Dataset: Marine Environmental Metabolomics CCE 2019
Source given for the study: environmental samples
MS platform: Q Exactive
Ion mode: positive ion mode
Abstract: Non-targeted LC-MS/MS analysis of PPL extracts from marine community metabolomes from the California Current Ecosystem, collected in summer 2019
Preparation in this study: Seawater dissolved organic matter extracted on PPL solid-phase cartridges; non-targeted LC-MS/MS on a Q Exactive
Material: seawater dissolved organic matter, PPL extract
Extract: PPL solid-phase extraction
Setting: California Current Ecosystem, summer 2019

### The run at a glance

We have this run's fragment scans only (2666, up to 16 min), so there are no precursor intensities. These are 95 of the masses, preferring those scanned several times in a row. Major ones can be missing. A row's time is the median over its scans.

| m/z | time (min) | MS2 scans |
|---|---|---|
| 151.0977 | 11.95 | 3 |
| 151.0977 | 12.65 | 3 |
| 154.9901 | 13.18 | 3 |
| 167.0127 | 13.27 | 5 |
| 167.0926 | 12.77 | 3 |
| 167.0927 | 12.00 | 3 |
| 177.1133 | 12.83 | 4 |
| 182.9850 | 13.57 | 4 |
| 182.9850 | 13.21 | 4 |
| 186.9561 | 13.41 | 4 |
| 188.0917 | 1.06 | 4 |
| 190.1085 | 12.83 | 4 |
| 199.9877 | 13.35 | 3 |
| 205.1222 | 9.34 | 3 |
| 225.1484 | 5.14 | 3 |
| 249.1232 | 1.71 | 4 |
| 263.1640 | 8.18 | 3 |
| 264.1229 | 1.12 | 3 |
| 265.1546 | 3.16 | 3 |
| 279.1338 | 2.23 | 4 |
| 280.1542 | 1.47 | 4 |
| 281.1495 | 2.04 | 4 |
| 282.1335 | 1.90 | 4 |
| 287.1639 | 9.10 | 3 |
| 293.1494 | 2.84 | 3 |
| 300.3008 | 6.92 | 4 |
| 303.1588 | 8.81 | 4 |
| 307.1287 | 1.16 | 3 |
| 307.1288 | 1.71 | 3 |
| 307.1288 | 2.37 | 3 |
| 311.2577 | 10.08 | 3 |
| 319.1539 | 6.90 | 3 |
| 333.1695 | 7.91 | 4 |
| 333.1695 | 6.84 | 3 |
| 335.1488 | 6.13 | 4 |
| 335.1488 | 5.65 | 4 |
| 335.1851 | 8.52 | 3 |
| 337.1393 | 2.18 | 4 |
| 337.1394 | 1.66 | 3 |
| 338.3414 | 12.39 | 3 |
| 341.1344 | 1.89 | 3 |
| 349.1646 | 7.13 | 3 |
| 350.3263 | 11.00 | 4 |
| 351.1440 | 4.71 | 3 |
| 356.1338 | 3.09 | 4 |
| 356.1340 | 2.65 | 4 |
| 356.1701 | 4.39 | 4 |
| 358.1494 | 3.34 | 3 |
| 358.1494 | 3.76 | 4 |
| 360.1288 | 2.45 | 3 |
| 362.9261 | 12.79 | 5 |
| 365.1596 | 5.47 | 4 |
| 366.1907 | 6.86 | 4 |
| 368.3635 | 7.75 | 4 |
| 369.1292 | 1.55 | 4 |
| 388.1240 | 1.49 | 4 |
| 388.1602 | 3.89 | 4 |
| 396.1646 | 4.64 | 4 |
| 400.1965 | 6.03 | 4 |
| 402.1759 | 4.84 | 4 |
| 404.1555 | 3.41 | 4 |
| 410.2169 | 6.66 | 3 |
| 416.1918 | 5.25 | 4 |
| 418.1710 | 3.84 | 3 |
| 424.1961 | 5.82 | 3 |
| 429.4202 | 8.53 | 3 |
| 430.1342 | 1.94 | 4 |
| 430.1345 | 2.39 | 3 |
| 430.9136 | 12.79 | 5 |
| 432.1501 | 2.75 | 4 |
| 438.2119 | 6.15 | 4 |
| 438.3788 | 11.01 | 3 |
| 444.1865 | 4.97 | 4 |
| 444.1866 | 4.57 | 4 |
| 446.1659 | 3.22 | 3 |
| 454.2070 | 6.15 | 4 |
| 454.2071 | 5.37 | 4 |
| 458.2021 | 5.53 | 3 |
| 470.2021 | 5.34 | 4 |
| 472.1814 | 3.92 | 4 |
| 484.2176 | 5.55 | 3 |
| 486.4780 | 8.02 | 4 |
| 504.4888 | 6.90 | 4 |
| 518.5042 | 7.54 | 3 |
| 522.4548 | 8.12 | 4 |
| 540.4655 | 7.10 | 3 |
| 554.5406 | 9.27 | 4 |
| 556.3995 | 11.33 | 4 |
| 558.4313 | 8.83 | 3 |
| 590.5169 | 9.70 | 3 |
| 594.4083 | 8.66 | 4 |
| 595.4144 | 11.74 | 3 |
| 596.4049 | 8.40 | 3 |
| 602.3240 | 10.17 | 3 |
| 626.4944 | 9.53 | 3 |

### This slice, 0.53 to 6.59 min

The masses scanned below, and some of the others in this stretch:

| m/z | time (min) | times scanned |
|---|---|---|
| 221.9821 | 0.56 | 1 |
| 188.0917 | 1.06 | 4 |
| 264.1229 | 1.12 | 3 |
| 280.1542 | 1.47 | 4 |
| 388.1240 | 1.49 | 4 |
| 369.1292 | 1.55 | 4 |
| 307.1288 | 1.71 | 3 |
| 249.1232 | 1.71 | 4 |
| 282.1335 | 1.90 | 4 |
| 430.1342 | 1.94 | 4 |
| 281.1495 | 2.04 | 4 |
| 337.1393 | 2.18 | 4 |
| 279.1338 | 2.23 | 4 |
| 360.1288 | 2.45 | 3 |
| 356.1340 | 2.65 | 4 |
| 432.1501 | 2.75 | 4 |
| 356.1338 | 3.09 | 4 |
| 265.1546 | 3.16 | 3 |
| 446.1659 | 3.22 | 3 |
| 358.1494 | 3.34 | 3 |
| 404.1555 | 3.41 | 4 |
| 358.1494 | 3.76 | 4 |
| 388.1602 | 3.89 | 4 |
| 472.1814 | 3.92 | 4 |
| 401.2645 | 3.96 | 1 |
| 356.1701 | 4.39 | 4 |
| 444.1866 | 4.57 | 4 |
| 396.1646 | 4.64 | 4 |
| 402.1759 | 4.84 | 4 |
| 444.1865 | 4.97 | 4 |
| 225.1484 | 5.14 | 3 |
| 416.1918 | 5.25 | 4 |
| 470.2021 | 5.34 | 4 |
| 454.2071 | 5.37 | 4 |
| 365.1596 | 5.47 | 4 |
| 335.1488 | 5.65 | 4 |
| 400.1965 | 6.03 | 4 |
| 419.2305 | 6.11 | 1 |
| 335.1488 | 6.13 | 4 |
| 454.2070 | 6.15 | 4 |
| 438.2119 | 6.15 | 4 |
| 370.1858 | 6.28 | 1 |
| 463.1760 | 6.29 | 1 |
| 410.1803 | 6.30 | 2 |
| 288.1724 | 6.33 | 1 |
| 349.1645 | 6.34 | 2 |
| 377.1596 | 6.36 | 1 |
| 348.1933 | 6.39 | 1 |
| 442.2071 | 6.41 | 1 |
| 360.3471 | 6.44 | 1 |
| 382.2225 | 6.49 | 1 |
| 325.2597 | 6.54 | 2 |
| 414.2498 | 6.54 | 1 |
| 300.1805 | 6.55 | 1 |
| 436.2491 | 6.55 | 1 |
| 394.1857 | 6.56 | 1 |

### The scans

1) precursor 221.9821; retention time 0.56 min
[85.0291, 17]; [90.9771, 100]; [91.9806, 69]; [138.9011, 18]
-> Reads as inorganic or metal-containing ion.

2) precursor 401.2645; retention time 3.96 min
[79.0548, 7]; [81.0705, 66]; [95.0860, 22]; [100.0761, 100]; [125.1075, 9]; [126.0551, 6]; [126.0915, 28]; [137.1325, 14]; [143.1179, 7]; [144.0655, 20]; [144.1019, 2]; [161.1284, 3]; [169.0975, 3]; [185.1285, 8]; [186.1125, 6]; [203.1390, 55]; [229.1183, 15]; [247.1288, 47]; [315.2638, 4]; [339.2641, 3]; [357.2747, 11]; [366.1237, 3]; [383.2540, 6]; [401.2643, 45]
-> Best ion formula, uncertain: C20H37N2O6+.
Peaks: 79.0548 C6H7+ | 81.0705 C6H9+ | 95.0860 C7H11+ | 100.0761 C5H10NO+ | 125.1075 C7H13N2+ | 126.0551 C6H8NO2+ | 126.0915 C7H12NO+ | 137.1325 C10H17+ | 143.1179 C7H15N2O+ | 144.0655 C6H10NO3+ | 185.1285 C9H17N2O2+ | 186.1125 C9H16NO3+ | 203.1390 C9H19N2O3+ (C11H18O3 lost) | 229.1183 C10H17N2O4+ (C10H20O2 lost) | 247.1288 C10H19N2O5+ (C10H18O lost) | 401.2643 C20H37N2O6+ precursor

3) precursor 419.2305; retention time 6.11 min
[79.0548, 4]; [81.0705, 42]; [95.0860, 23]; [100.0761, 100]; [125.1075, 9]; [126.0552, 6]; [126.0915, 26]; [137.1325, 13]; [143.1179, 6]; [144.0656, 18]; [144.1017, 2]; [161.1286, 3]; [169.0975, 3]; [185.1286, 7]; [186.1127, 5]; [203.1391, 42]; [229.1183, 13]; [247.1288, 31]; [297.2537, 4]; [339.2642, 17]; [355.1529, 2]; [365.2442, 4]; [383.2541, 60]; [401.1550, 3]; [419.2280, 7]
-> By mass alone: 144.0656 C6H10NO3+, 143.1179 C7H15N2O+, 137.1325 C10H17+, 126.0915 C7H12NO+, 126.0552 C6H8NO2+, 125.1075 C7H13N2+, 100.0761 C5H10NO+, 95.0860 C7H11+, 81.0705 C6H9+.

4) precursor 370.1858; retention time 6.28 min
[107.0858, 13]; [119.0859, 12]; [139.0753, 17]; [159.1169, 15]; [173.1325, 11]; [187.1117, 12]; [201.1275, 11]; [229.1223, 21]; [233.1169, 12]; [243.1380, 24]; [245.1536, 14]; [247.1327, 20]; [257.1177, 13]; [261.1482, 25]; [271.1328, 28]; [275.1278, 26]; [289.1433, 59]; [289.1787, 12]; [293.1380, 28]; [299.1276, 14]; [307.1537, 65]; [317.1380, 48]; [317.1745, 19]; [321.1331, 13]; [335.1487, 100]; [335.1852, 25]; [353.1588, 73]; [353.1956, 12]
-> Ion C18H28NO7+, likely [M+NH4]+ of C18H24O7; structure open.

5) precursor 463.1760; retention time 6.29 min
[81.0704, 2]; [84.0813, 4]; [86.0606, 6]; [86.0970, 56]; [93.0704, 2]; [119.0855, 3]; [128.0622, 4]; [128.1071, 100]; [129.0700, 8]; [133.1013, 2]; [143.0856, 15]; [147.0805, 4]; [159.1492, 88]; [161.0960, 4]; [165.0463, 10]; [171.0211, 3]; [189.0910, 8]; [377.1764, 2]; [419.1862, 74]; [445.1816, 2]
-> Best ion formula, uncertain: C21H33Cl2N2O5+.
Peaks: 86.0606 C4H8NO+ | 86.0970 C5H12N+ | 128.1071 C7H14NO+ | 129.0700 C10H9+ | 143.0856 C11H11+ | 159.1492 C8H19N2O+ | 165.0463 C10H10Cl+ | 189.0910 C12H13O2+

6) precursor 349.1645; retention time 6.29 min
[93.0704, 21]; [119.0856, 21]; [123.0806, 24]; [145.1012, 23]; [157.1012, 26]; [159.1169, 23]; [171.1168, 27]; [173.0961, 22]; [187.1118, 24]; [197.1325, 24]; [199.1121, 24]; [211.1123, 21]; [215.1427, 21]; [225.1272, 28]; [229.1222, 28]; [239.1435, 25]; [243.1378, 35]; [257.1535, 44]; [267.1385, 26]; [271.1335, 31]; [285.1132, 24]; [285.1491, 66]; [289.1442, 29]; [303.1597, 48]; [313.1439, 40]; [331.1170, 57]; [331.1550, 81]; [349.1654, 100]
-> Ion C19H25O6+, likely [M+H]+ of C19H24O6; structure open.
Peaks: 93.0704 C7H9+ | 119.0856 C9H11+ | 123.0806 C8H11O+ | 157.1012 C12H13+ (C7H12O6 lost) | 159.1169 C12H15+ (C7H10O6 lost) | 171.1168 C13H15+ (C6H10O6 lost) | 173.0961 C12H13O+ (C7H12O5 lost) | 187.1118 C13H15O+ (C6H10O5 lost) | 197.1325 C15H17+ (C4H8O6 lost) | 199.1121 C14H15O+ (C5H10O5 lost) | 211.1123 C15H15O+ (C4H10O5 lost) | 225.1272 C16H17O+ (C3H8O5 lost) | 229.1222 C15H17O2+ (C4H8O4 lost) | 239.1435 C17H19O+ (C2H6O5 lost) | 243.1378 C16H19O2+ (C3H6O4 lost) | 257.1535 C17H21O2+ (C2H4O4 lost) | 267.1385 C18H19O2+ | 271.1335 C17H19O3+ (C2H6O3 lost) | 285.1132 C17H17O4+ | 285.1491 C18H21O3+ (CH2O2 + H2O lost) | 289.1442 C17H21O4+ (C2H4O2 lost) | 303.1597 C18H23O4+ (CH2O2 lost) | 313.1439 C19H21O4+ (2 H2O lost) | 331.1550 C19H23O5+ (H2O lost) | 349.1654 C19H25O6+ precursor

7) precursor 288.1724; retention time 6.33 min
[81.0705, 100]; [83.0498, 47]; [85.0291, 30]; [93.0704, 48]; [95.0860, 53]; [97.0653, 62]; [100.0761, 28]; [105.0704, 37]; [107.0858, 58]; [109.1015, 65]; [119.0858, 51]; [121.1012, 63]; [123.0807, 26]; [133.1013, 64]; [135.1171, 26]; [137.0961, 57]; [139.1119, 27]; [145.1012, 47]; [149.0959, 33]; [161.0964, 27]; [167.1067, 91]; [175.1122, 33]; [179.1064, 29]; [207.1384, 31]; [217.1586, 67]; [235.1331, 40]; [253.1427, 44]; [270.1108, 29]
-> By mass alone: 139.1119 C9H15O+, 137.0961 C9H13O+, 135.1171 C10H15+, 123.0807 C8H11O+, 119.0858 C9H11+, 109.1015 C8H13+, 107.0858 C8H11+, 105.0704 C8H9+, 100.0761 C5H10NO+, 97.0653 C6H9O+, 95.0860 C7H11+, 93.0704 C7H9+, 85.0291 C4H5O2+, 83.0498 C5H7O+, 81.0705 C6H9+.

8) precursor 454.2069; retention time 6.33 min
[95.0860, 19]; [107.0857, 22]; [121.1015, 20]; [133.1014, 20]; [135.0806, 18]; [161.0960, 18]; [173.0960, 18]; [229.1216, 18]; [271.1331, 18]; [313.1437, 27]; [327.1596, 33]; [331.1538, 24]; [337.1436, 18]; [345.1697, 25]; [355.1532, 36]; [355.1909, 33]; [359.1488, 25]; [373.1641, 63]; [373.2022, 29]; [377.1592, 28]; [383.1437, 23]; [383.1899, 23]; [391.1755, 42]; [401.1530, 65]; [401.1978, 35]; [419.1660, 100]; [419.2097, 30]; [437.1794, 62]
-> Ion C22H32NO9+, likely [M+NH4]+ of C22H28O9; structure open.

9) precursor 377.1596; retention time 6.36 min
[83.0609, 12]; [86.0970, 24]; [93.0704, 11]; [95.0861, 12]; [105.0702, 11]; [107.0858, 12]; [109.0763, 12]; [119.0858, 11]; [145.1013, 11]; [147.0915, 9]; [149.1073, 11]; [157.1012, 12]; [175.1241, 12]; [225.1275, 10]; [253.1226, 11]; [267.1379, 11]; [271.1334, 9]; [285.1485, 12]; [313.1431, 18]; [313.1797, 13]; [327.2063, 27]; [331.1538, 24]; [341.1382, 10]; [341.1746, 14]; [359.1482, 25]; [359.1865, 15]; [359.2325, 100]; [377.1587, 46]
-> By mass alone: 119.0858 C9H11+, 109.0763 C6H9N2+, 107.0858 C8H11+, 105.0702 C8H9+, 95.0861 C7H11+, 93.0704 C7H9+, 86.0970 C5H12N+, 83.0609 C4H7N2+.

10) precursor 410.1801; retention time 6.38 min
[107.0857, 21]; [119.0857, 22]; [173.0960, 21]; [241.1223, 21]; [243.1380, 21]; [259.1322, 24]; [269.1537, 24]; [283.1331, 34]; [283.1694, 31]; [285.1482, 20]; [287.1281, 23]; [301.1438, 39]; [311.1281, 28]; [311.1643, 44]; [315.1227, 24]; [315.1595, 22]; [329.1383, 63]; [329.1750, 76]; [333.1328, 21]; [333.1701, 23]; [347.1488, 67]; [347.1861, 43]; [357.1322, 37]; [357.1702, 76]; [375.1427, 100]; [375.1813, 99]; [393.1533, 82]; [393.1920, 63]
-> Ion C20H28NO8+, likely [M+NH4]+ of C20H24O8; structure open.

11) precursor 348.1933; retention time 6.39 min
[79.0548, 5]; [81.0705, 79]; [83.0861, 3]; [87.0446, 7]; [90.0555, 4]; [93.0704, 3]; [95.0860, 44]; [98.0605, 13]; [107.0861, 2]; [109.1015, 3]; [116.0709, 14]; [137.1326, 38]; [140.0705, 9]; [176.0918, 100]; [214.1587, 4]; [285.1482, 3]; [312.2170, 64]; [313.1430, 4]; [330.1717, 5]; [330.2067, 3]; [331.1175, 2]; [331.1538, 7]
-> Precursor loses HCl to 312.2170. By mass alone: 137.1326 C10H17+, 116.0709 C5H10NO2+, 98.0605 C5H8NO+, 95.0860 C7H11+, 87.0446 C4H7O2+, 81.0705 C6H9+, 79.0548 C6H7+.

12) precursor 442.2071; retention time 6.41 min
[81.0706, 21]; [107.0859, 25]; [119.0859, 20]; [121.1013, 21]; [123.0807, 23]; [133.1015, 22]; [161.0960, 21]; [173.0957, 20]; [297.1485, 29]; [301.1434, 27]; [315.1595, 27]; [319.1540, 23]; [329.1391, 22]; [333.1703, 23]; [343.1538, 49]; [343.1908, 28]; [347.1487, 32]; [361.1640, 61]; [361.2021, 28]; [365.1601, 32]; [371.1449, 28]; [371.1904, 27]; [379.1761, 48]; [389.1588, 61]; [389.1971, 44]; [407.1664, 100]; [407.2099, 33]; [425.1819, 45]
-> Ion C21H32NO9+, likely [M+NH4]+ of C21H28O9; structure open.
Peaks: 81.0706 C6H9+ | 107.0859 C8H11+ | 119.0859 C9H11+ | 123.0807 C8H11O+ | 161.0960 C11H13O+ | 315.1595 C19H23O4+ | 329.1391 C19H21O5+ | 333.1703 C19H25O5+ (C2H7NO4 lost) | 365.1601 C19H25O7+ (C2H7NO2 lost) | 379.1761 C20H27O7+ (CH5NO2 lost) | 425.1819 C21H29O9+ (NH3 lost)

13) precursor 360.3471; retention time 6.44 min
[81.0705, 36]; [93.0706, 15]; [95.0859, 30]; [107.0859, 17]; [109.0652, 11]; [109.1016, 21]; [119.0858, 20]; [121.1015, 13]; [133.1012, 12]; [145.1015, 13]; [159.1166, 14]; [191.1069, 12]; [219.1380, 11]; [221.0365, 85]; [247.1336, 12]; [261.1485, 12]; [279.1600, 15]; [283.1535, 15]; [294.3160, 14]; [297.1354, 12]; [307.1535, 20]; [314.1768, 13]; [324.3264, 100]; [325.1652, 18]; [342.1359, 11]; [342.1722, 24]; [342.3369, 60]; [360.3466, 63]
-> Ion C21H46NO3+, likely [M+H]+ of C21H45NO3; structure open.
Peaks: 81.0705 C6H9+ | 93.0706 C7H9+ | 95.0859 C7H11+ | 107.0859 C8H11+ | 109.0652 C7H9O+ | 109.1016 C8H13+ | 119.0858 C9H11+ | 294.3160 C20H40N+ | 324.3264 C21H42NO+ (2 H2O lost) | 342.3369 C21H44NO2+ (H2O lost) | 360.3466 C21H46NO3+ precursor

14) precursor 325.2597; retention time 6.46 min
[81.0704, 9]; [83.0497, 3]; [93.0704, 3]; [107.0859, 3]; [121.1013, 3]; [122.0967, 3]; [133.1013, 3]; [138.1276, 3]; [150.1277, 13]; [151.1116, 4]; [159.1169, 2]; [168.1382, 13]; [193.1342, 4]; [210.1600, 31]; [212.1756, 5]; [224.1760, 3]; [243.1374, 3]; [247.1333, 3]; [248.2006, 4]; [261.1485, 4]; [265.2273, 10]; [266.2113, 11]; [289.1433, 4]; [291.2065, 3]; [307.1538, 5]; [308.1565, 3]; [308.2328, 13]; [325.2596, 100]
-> Best ion formula, uncertain: C17H33N4O2+.
Peaks: 81.0704 C6H9+ | 83.0497 C5H7O+ | 93.0704 C7H9+ | 107.0859 C8H11+ | 122.0967 C8H12N+ | 138.1276 C9H16N+ (C8H17N3O2 lost) | 150.1277 C10H16N+ (C7H17N3O2 lost) | 151.1116 C10H15O+ (C7H18N4O lost) | 159.1169 C12H15+ | 168.1382 C10H18NO+ (C7H15N3O lost) | 193.1342 C11H17N2O+ (C6H16N2O lost) | 210.1600 C11H20N3O+ (C6H13NO lost) | 212.1756 C11H22N3O+ (C6H11NO lost) | 224.1760 C12H22N3O+ (C5H11NO lost) | 248.2006 C14H24N4+• | 266.2113 C14H26N4O+• | 325.2596 C17H33N4O2+ precursor

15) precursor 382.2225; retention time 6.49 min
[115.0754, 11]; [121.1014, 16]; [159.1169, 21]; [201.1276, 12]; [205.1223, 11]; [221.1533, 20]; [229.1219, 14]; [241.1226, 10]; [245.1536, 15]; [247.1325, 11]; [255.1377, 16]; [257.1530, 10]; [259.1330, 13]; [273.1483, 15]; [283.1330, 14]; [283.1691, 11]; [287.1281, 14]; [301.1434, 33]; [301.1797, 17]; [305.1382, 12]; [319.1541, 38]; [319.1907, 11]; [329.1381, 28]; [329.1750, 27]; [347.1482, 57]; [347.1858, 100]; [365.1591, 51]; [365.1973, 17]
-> Ion C20H32NO6+, likely [M+NH4]+ of C20H28O6; structure open.

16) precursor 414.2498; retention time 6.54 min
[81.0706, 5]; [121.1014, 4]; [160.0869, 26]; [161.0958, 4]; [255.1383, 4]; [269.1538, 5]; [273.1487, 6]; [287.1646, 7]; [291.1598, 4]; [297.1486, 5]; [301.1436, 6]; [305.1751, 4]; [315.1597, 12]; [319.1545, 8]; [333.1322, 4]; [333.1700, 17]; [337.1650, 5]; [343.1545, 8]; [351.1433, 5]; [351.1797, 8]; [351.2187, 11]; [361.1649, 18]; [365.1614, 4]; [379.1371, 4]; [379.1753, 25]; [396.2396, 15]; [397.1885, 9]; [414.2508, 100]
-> By mass alone: 81.0706 C6H9+.

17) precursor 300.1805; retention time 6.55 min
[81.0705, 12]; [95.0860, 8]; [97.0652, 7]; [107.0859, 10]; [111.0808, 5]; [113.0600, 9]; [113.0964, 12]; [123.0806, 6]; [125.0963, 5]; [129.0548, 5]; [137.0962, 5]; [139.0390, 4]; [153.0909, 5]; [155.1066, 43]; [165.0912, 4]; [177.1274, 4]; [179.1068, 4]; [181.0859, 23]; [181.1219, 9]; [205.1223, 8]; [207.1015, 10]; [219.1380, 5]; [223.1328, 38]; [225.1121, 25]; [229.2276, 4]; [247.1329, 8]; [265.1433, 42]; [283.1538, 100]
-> Ion C15H26NO5+, likely [M+NH4]+ of C15H22O5; structure open.
Peaks: 81.0705 C6H9+ | 95.0860 C7H11+ | 97.0652 C6H9O+ | 107.0859 C8H11+ (C7H15NO5 lost) | 111.0808 C7H11O+ (C8H15NO4 lost) | 113.0600 C6H9O2+ (C9H17NO3 lost) | 113.0964 C7H13O+ (C8H13NO4 lost) | 123.0806 C8H11O+ (C7H15NO4 lost) | 125.0963 C8H13O+ (C7H13NO4 lost) | 129.0548 C6H9O3+ (C9H17NO2 lost) | 137.0962 C9H13O+ (C6H13NO4 lost) | 153.0909 C9H13O2+ (C6H13NO3 lost) | 155.1066 C9H15O2+ (C6H11NO3 lost) | 165.0912 C10H13O2+ (C5H13NO3 lost) | 177.1274 C12H17O+ (C3H9NO4 lost) | 181.0859 C10H13O3+ (C5H13NO2 lost) | 205.1223 C13H17O2+ | 207.1015 C12H15O3+ | 219.1380 C14H19O2+ | 223.1328 C13H19O3+ (C2H7NO2 lost) | 225.1121 C12H17O4+ (C3H9NO lost) | 247.1329 C15H19O3+ (2 H2O + NH3 lost)

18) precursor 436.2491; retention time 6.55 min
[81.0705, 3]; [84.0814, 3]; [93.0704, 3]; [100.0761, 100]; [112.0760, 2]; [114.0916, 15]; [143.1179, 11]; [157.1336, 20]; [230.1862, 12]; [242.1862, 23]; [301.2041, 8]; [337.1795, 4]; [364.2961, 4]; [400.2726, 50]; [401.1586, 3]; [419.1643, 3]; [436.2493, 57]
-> By mass alone: 114.0916 C6H12NO+, 100.0761 C5H10NO+.

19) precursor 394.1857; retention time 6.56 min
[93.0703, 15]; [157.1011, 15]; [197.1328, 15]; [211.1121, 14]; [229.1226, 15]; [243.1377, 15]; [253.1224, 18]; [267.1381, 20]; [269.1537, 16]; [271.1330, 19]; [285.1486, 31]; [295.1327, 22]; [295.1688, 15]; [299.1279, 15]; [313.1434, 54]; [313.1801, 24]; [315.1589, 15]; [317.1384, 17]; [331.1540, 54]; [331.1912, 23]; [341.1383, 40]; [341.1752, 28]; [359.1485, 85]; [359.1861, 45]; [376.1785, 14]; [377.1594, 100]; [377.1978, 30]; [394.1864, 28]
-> Ion C20H28NO7+, likely [M+NH4]+ of C20H24O7; structure open.

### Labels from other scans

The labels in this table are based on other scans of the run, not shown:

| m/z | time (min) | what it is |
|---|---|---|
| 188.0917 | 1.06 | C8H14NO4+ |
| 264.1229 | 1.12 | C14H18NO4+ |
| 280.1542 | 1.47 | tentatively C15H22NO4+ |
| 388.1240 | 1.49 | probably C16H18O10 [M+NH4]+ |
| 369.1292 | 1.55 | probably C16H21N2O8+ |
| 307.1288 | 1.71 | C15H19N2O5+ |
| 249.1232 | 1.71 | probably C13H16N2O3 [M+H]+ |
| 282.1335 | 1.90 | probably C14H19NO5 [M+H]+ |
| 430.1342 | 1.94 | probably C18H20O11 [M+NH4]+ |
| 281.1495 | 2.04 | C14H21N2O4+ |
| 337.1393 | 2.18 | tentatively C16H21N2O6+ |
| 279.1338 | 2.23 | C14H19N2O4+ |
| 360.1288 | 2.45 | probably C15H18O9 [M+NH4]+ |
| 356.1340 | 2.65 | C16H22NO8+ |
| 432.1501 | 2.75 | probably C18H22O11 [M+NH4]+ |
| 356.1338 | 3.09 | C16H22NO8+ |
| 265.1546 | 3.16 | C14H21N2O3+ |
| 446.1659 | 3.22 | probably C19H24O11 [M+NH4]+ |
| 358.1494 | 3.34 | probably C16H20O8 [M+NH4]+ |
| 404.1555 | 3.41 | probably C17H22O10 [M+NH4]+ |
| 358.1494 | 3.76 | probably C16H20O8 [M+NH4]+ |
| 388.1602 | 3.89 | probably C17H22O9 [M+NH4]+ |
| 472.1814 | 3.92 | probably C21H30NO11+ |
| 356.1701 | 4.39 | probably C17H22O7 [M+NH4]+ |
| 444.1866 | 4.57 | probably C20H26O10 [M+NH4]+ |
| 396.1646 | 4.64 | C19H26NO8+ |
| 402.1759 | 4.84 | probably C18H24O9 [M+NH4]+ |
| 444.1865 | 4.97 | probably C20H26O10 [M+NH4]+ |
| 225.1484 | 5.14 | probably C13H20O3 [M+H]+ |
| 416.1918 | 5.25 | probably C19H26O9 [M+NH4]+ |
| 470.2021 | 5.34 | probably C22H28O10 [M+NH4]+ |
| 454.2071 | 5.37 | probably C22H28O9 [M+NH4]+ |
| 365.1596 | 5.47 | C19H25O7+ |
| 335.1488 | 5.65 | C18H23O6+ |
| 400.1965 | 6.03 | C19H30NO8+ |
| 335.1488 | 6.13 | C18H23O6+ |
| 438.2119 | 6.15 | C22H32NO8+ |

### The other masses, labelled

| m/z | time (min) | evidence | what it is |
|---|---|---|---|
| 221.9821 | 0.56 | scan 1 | probably an inorganic or metal-containing ion |
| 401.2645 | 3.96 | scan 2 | tentatively C20H37N2O6+ |
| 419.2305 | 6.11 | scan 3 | unknown |
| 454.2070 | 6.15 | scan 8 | probably C22H28O9 [M+NH4]+ |
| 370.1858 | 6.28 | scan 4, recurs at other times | probably C18H24O7 [M+NH4]+ (perhaps background, or a peak's tail) |
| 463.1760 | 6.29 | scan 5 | tentatively C21H33Cl2N2O5+ |
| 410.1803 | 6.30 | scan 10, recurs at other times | probably C20H24O8 [M+NH4]+ (perhaps background, or a peak's tail) |
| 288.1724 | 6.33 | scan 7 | unknown |
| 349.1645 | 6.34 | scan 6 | probably C19H24O6 [M+H]+ |
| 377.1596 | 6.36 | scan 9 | unknown |
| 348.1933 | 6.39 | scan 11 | unknown |
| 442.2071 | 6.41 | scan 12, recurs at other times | probably C21H28O9 [M+NH4]+ (perhaps background, or a peak's tail) |
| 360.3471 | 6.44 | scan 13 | probably C21H45NO3 [M+H]+ |
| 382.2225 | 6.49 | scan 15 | probably C20H28O6 [M+NH4]+ |
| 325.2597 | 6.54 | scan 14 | tentatively C17H33N4O2+ |
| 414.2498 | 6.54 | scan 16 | unknown |
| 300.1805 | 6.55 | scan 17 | probably C15H22O5 [M+NH4]+ |
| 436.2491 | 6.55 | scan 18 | unknown |
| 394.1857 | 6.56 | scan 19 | probably C20H24O7 [M+NH4]+ |